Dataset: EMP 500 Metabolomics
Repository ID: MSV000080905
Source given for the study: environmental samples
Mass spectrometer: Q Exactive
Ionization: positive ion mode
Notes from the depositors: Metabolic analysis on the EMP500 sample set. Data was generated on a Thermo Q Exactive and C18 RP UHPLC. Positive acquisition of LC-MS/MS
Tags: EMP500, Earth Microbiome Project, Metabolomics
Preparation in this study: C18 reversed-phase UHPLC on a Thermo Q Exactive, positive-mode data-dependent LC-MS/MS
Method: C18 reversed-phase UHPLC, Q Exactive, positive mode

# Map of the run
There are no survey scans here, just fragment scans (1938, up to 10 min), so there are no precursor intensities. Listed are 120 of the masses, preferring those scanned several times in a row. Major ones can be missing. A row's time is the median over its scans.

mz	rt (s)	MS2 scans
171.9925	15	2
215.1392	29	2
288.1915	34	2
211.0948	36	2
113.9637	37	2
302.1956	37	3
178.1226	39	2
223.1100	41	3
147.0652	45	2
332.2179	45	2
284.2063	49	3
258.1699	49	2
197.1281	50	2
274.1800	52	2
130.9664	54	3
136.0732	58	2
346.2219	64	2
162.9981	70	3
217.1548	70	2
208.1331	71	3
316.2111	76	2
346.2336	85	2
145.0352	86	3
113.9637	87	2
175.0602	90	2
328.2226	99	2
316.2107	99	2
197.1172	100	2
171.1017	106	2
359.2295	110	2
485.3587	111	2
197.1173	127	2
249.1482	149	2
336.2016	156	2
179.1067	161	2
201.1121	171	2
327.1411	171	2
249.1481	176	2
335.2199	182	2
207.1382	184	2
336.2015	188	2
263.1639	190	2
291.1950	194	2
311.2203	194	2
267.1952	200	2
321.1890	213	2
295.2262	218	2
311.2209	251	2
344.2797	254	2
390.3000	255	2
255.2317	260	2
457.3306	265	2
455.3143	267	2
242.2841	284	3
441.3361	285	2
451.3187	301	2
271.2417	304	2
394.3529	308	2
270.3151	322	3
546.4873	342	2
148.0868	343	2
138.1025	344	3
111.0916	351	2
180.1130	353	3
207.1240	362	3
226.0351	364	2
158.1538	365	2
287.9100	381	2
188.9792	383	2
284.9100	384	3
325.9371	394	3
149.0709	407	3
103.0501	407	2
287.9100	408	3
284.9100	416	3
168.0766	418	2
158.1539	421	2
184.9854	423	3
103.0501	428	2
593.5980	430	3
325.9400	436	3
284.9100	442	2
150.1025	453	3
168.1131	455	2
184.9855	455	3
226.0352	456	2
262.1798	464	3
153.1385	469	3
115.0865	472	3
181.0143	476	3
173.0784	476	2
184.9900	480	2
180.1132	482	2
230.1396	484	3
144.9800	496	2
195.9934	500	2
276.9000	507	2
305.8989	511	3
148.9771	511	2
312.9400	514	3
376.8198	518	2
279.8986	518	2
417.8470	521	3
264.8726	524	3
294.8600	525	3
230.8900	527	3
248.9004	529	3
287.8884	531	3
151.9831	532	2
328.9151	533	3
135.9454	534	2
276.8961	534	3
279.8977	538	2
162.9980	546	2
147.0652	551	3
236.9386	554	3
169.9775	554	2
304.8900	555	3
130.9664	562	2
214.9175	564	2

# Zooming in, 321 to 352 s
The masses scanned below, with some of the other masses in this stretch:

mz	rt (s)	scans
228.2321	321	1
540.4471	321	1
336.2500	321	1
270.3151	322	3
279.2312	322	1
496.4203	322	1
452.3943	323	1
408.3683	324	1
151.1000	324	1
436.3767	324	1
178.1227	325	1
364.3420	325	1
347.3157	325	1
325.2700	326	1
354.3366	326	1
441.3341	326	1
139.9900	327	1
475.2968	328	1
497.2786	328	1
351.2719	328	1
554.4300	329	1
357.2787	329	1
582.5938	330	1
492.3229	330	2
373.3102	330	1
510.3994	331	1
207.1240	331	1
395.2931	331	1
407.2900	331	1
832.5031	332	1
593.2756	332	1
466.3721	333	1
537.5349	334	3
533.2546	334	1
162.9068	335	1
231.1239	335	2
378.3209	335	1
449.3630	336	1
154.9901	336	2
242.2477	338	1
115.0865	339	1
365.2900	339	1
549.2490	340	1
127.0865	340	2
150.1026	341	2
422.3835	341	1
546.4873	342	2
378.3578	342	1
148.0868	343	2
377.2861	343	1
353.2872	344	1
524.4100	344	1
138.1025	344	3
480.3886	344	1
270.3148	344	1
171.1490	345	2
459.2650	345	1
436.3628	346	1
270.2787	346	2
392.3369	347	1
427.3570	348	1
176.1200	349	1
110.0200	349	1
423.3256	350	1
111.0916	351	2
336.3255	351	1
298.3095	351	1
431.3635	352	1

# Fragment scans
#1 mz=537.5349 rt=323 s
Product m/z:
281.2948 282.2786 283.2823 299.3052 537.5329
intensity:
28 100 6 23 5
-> [M+H]+ of C34H68N2O2; a weak lead is N-[2-(hexadecanoylamino)ethyl]hexadecanamide, CCCCCCCCCCCCCCCC(=O)NCCNC(=O)CCCCCCCCCCCCCCC or something close to it. Class: Fatty Acyls.

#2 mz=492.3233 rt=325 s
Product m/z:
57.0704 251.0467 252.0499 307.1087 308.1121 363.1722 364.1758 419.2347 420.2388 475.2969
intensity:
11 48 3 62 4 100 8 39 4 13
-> Precursor loses NH3 to 475.2969. [M+NH4]+ of C28H43O4P; best candidate, uncertain: bis(2,4-ditert-butylphenyl) hydrogen phosphate, CC(C)(C)c1ccc(OP(=O)(O)Oc2ccc(C(C)(C)C)cc2C(C)(C)C)c(C(C)(C)C)c1. Class: Organic phosphoric acids and derivatives.
Possible structures for C28H43O4P [M+NH4]+ (probability): bis(2,4-ditert-butylphenyl) hydrogen phosphate, CC(C)(C)c1ccc(OP(=O)(O)Oc2ccc(C(C)(C)C)cc2C(C)(C)C)c(C(C)(C)C)c1 0.64; bis(2,6-ditert-butylphenyl) hydrogen phosphate, CC(C)(C)c1cccc(C(C)(C)C)c1OP(=O)(O)Oc1c(C(C)(C)C)cccc1C(C)(C)C 0.04; bis(3,5-ditert-butylphenyl) hydrogen phosphate, CC(C)(C)c1cc(OP(=O)(O)Oc2cc(C(C)(C)C)cc(C(C)(C)C)c2)cc(C(C)(C)C)c1 0.03; not listed 0.29

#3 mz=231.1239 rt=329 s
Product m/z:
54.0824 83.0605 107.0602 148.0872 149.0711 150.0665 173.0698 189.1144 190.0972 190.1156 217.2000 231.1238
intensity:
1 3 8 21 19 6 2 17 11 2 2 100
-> Fragment formulas: 190.0972 C10H12N3O+, 189.1144 C10H13N4+, 150.0665 C7H8N3O+, 149.0711 C8H9N2O+, 148.0872 C8H10N3+, 107.0602 C6H7N2+. The ion is C12H15N4O+.

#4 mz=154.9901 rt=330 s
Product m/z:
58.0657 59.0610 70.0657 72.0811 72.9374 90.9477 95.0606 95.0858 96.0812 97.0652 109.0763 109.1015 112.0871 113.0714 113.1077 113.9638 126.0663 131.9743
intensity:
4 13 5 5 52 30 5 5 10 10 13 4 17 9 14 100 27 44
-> Likely iron adduct ion: FeC4H7N2O+.

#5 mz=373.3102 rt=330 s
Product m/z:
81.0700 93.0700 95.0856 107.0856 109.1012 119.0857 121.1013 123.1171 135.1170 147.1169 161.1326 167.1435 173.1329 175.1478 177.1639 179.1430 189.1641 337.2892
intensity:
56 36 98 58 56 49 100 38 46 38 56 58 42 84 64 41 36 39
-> The ion is C25H41O2+. Class: Prenol lipids.

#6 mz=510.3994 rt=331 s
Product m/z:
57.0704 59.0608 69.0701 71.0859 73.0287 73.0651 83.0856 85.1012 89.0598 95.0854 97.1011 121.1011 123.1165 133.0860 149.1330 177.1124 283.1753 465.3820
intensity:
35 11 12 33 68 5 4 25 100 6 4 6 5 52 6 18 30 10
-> Assigned ions: 133.0860 C6H13O3+, 89.0598 C4H9O2+, 73.0287 C3H5O2+, 57.0704 C4H9+. Ion formula probably C26H56NO8+.

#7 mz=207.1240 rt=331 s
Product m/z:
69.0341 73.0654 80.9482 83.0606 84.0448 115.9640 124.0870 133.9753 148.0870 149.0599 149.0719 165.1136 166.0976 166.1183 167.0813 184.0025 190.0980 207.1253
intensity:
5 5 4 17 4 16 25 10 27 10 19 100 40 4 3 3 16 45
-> The ion is C10H15N4O+.

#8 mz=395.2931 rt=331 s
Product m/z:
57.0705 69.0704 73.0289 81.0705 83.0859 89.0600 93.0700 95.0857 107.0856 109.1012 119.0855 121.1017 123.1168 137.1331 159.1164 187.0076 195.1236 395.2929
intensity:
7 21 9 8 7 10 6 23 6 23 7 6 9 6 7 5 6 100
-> Fragments with one fitting formula: 123.1168 C9H15+, 109.1012 C8H13+, 95.0857 C7H11+, 89.0600 C4H9O2+, 69.0704 C5H9+. Tentative formulas, best first: C27H39O2+ 0.26. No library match.

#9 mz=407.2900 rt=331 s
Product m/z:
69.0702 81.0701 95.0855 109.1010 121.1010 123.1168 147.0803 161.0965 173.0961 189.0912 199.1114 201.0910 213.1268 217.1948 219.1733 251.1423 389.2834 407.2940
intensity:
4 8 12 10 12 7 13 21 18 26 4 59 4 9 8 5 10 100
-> Fragments with one fitting formula: 123.1168 C9H15+, 121.1010 C9H13+, 109.1010 C8H13+, 95.0855 C7H11+, 81.0701 C6H9+. No confident formula. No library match.

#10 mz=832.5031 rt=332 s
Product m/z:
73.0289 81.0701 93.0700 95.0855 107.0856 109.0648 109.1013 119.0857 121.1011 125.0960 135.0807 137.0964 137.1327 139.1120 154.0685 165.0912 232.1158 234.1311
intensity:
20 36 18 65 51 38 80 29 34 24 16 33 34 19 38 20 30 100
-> Fragments with one fitting formula: 109.1013 C8H13+, 109.0648 C7H9O+, 107.0856 C8H11+, 95.0855 C7H11+, 81.0701 C6H9+. No confident formula. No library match.

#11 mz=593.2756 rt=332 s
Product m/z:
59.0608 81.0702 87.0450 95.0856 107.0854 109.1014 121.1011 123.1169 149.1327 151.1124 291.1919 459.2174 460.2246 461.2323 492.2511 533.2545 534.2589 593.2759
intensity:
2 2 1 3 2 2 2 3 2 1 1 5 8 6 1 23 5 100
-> Precursor loses C2H4O2 to 533.2545, C5H8O4 to 461.2323. Ion formula probably C35H37N4O5+.

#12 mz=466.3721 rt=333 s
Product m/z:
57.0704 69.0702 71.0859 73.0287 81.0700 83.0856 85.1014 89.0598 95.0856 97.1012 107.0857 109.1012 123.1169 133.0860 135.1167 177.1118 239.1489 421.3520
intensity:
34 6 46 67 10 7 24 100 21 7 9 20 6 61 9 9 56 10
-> C24H52NO7+; most likely C24H48O7 as [M+NH4]+. No structure assigned. A better scan would help confirm this.
Possible structures for C24H48O7 [M+NH4]+ (probability): CCCCCCCCCCCCCOCCOCCOCCOCCOCC(=O)OC 0.40; CCCCCCCCCCCCCOCCOCCOCCOCCOCCC(=O)O 0.13; not listed 0.47

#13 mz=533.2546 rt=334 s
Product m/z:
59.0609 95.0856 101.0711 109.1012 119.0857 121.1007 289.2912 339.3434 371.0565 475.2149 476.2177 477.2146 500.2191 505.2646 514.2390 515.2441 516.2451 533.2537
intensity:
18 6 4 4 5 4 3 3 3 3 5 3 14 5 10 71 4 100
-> Precursor loses H2O to 515.2441. Ion formula probably C33H33N4O3+.

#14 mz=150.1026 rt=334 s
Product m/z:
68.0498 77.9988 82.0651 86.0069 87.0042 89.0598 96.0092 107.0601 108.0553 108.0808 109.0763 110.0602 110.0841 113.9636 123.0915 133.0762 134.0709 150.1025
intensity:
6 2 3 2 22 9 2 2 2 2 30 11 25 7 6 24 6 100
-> Fragment formulas: 133.0762 C8H9N2+, 123.0915 C7H11N2+, 109.0763 C6H9N2+. The ion is C8H12N3+.

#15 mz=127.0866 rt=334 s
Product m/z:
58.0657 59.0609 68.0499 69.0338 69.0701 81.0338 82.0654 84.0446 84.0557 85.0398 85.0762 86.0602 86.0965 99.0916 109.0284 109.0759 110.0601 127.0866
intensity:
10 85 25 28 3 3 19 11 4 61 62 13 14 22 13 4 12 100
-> Assigned product ions: 85.0762 C4H9N2+, 59.0609 C2H7N2+. The ion is C6H11N2O+.

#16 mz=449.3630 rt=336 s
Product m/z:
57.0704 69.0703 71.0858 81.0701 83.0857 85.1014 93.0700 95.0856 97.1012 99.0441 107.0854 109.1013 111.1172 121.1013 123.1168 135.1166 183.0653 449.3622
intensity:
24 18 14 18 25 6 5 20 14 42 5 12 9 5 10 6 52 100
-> The ion is C28H49O4+. A better scan would help confirm this.

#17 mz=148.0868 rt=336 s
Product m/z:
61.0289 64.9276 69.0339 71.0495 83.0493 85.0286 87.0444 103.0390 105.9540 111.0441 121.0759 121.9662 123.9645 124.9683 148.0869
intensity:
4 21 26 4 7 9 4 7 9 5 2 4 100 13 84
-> Ion formula probably C8H10N3+. A better scan would help confirm this. Some main peaks are unassigned, so the spectrum may be mixed.

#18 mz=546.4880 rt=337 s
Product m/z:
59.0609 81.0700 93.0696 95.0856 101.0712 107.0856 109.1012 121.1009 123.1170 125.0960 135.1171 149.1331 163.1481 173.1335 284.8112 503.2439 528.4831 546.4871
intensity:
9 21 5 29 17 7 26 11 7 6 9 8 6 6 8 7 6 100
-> The ion is C35H64NO3+. Another ion of the same compound would help confirm this.

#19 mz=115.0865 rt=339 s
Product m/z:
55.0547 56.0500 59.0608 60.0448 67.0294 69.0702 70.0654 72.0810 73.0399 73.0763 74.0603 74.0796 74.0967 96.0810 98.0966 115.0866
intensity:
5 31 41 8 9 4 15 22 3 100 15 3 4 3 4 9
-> Precursor loses C2H2O to 73.0763, HNCO to 72.0810, CH3NO to 70.0654. Fragment formulas: 73.0763 C3H9N2+, 59.0608 C2H7N2+. C5H11N2O+; most likely C5H10N2O as [M+H]+. No structure assigned.
Possible structures for C5H10N2O [M+H]+ (probability): N-(1-aminopropylidene)acetamide, CCC(N)=NC(C)=O 0.06; N-ethanimidoyl-N-methylacetamide, CC(=N)N(C)C(C)=O 0.05; not listed 0.89

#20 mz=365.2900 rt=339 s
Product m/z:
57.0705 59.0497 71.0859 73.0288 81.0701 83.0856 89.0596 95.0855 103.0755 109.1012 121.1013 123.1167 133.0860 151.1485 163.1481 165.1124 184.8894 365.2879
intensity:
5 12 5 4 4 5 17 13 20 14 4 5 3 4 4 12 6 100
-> Tentative formulas, best first: C19H41O6+ 0.74. Top candidate: [M+H]+ of C19H40O6. If C19H41O6+: fragment formulas: 109.1012 C8H13+, 103.0755 C5H11O2+, 95.0855 C7H11+, 89.0596 C4H9O2+. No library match.

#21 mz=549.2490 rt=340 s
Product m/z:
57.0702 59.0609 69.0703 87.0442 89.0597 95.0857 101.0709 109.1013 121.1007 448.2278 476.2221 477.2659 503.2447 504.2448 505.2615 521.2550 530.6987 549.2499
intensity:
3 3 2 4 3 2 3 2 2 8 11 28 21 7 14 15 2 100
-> Precursor loses CO to 521.2550, CO2 to 505.2615, CH2O2 to 503.2447. Peaks explained: 521.2550 C32H33N4O3+, 505.2615 C32H33N4O2+, 503.2447 C32H31N4O2+, 477.2659 C31H33N4O+, 476.2221 C32H30NO3+, 448.2278 C31H30NO2+. Ion formula probably C33H33N4O4+.
Possible structures for C33H32N4O4 [M+H]+ (probability): C=Cc1c(C)c2cc3nc4c5c6[nH]c(cc7nc(cc1[nH]2)C(C)=C7CC)c(C)c6C(=O)OC5(O)C(=O)CCC4C3C 0.09; C=CC1=C(C)c2cc3[nH]c(c4c5[nH]c(cc6nc(cc1n2)C(C)=C6CC)c(C)c5C(=O)OC4=O)C(CCC=O)C3C (in silico) 0.05; not listed 0.86

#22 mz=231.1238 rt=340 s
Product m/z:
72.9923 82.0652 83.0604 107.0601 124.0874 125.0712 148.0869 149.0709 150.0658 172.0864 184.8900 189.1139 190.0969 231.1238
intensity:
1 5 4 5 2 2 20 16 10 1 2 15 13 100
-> The ion is C12H15N4O+.

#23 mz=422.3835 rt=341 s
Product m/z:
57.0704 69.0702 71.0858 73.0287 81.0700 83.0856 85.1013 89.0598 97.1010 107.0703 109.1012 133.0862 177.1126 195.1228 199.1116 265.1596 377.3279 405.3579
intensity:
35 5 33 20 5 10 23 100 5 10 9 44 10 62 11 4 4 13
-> Precursor loses NH3 to 405.3579. [M+NH4]+ of C23H48O5; a weak lead is 2-[2-[2-(2-pentadecoxyethoxy)ethoxy]ethoxy]ethanol, CCCCCCCCCCCCCCCOCCOCCOCCOCCO or something close to it. Class: Organooxygen compounds.

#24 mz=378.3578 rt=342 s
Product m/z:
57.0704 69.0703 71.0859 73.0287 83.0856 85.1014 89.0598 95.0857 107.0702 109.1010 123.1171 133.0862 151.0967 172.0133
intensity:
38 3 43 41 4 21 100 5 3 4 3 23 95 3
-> [M+NH4]+ of C21H44O4; probably 2-[2-(2-pentadecoxyethoxy)ethoxy]ethanol, CCCCCCCCCCCCCCCOCCOCCOCCO or a near isomer. Class: Organooxygen compounds.

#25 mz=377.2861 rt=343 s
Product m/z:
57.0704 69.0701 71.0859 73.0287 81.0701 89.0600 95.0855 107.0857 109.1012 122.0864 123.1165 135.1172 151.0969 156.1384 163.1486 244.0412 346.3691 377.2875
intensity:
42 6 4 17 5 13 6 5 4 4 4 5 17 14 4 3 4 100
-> Fragments with one fitting formula: 156.1384 C9H18NO+, 95.0855 C7H11+, 89.0600 C4H9O2+, 73.0287 C3H5O2+, 57.0704 C4H9+. No confident formula. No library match.

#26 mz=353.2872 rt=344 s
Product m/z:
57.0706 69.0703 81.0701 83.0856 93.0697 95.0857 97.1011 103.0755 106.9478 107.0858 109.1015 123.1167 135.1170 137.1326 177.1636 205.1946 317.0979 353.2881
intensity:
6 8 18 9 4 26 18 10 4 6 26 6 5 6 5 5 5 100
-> Tentative formulas, best first: C22H41OS+ 0.62. If C22H41OS+: assigned product ions: 109.1015 C8H13+, 97.1011 C7H13+, 95.0857 C7H11+, 81.0701 C6H9+. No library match.

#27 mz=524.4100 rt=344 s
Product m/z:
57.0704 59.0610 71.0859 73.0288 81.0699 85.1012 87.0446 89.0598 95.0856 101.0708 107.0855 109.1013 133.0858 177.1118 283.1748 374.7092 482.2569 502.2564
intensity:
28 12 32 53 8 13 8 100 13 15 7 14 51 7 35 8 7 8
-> Fragments with one fitting formula: 101.0708 C4H9N2O+, 89.0598 C4H9O2+, 73.0288 C3H5O2+, 71.0859 C5H11+, 57.0704 C4H9+. No confident formula. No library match.

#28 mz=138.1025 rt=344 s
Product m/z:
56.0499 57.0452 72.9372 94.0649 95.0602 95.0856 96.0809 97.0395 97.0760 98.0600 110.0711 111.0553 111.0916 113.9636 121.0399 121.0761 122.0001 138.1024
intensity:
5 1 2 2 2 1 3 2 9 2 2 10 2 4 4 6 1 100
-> Precursor loses NH3 to 121.0761, HCN to 111.0916, C2H4 to 110.0711. The ion is C7H12N3+.

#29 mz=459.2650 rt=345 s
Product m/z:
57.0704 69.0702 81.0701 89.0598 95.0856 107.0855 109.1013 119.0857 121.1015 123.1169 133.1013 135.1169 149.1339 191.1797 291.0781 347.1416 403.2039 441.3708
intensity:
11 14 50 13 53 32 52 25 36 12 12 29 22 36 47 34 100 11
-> Precursor loses C4H8 to 403.2039. Fragments with one fitting formula: 121.1015 C9H13+, 109.1013 C8H13+, 107.0855 C8H11+, 95.0856 C7H11+, 81.0701 C6H9+. Tentative formulas, best first: C27H40O4P+ 0.15. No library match.

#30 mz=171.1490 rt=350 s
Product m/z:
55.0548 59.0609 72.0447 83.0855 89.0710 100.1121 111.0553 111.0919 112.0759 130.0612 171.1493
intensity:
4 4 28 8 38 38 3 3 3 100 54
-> C9H19N2O+; most likely C9H18N2O as [M+H]+. No structure assigned.
Possible structures for C9H18N2O [M+H]+ (probability): 3-amino-N-cyclohexylpropanamide, NCCC(=O)NC1CCCCC1 0.21; 3-amino-N-(1-methylcyclopentyl)propanamide, CC1(NC(=O)CCN)CCCC1 0.05; 2-amino-N-cyclohexylpropanamide, CC(N)C(=O)NC1CCCCC1 0.03; 3-Cyclohexyl-1,1-dimethylurea, CN(C)C(=O)NC1CCCCC1 0.03; not listed 0.68

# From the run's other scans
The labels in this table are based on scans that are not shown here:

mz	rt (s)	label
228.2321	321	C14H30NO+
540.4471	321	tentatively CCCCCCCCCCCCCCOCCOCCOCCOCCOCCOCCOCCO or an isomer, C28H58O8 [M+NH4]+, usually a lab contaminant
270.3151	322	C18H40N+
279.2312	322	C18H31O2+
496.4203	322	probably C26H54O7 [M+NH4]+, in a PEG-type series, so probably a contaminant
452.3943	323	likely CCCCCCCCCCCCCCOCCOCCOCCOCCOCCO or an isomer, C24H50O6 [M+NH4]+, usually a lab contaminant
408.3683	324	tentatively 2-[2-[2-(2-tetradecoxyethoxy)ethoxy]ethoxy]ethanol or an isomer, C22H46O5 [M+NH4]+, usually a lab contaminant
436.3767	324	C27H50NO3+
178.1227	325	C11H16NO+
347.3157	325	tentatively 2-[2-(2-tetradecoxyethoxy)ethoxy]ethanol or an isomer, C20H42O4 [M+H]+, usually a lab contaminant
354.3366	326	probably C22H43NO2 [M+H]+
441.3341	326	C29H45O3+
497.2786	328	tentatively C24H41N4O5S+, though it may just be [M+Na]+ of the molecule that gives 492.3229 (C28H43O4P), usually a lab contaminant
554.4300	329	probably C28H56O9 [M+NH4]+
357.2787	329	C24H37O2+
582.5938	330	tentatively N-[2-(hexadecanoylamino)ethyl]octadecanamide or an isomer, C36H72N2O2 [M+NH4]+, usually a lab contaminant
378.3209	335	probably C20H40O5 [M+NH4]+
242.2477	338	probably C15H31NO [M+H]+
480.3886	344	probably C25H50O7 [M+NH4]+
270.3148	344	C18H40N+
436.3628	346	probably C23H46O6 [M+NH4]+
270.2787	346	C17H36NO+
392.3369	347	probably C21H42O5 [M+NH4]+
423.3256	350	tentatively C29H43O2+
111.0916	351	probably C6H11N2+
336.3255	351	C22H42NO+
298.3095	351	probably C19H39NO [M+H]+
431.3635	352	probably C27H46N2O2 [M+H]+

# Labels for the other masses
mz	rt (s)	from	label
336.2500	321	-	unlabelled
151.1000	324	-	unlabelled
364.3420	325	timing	probably [M+NH4]+ of the molecule that gives 347.3157 (tentatively 2-[2-(2-tetradecoxyethoxy)ethoxy]ethanol or an isomer), usually a lab contaminant
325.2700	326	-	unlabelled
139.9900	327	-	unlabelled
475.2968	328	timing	probably [M+H]+ of the molecule that gives 492.3229 (C28H43O4P), usually a lab contaminant
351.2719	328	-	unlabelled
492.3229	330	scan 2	tentatively bis(2,4-ditert-butylphenyl) hydrogen phosphate, C28H43O4P [M+NH4]+, usually a lab contaminant
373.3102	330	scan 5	C25H41O2+
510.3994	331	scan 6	tentatively C26H56NO8+
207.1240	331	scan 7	C10H15N4O+
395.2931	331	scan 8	unlabelled
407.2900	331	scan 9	unlabelled
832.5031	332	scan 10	unlabelled
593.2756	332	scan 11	tentatively C35H37N4O5+
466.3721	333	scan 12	probably C24H48O7 [M+NH4]+
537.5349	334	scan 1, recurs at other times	tentatively N-[2-(hexadecanoylamino)ethyl]hexadecanamide or an isomer, C34H68N2O2 [M+H]+, usually a lab contaminant (perhaps background, or a peak's tail)
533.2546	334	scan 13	tentatively C33H33N4O3+
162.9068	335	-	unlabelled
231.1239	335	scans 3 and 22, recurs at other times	C12H15N4O+ (perhaps background, or a peak's tail)
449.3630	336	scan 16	probably C28H49O4+
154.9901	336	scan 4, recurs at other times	probably an iron adduct ion (perhaps background, or a peak's tail)
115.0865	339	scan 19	probably C5H10N2O [M+H]+
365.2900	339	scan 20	unlabelled
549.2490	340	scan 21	tentatively C33H33N4O4+
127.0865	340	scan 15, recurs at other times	C6H11N2O+ (perhaps background, or a peak's tail)
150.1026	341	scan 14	C8H12N3+
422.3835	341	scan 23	tentatively 2-[2-[2-(2-pentadecoxyethoxy)ethoxy]ethoxy]ethanol or an isomer, C23H48O5 [M+NH4]+, usually a lab contaminant
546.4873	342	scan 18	probably C35H64NO3+
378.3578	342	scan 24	likely 2-[2-(2-pentadecoxyethoxy)ethoxy]ethanol or an isomer, C21H44O4 [M+NH4]+, usually a lab contaminant
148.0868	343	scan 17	tentatively C8H10N3+ (the spectrum may be mixed)
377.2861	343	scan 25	unlabelled
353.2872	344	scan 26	unlabelled
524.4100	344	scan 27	unlabelled
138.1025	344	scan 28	C7H12N3+
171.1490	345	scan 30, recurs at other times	probably C9H18N2O [M+H]+ (perhaps background, or a peak's tail)
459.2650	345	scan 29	unlabelled
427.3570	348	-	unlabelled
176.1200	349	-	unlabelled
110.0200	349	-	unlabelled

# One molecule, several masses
- At 325 s, 2 masses probably come from one molecule, tentatively 2-[2-(2-tetradecoxyethoxy)ethoxy]ethanol or an isomer (C20H42O4), usually a lab contaminant: 347.3157 [M+H]+ and 364.3420 [M+NH4]+.
- At 330 s, 2 masses probably come from one molecule, tentatively bis(2,4-ditert-butylphenyl) hydrogen phosphate (C28H43O4P), usually a lab contaminant: 492.3229 [M+NH4]+ and 475.2968 [M+H]+.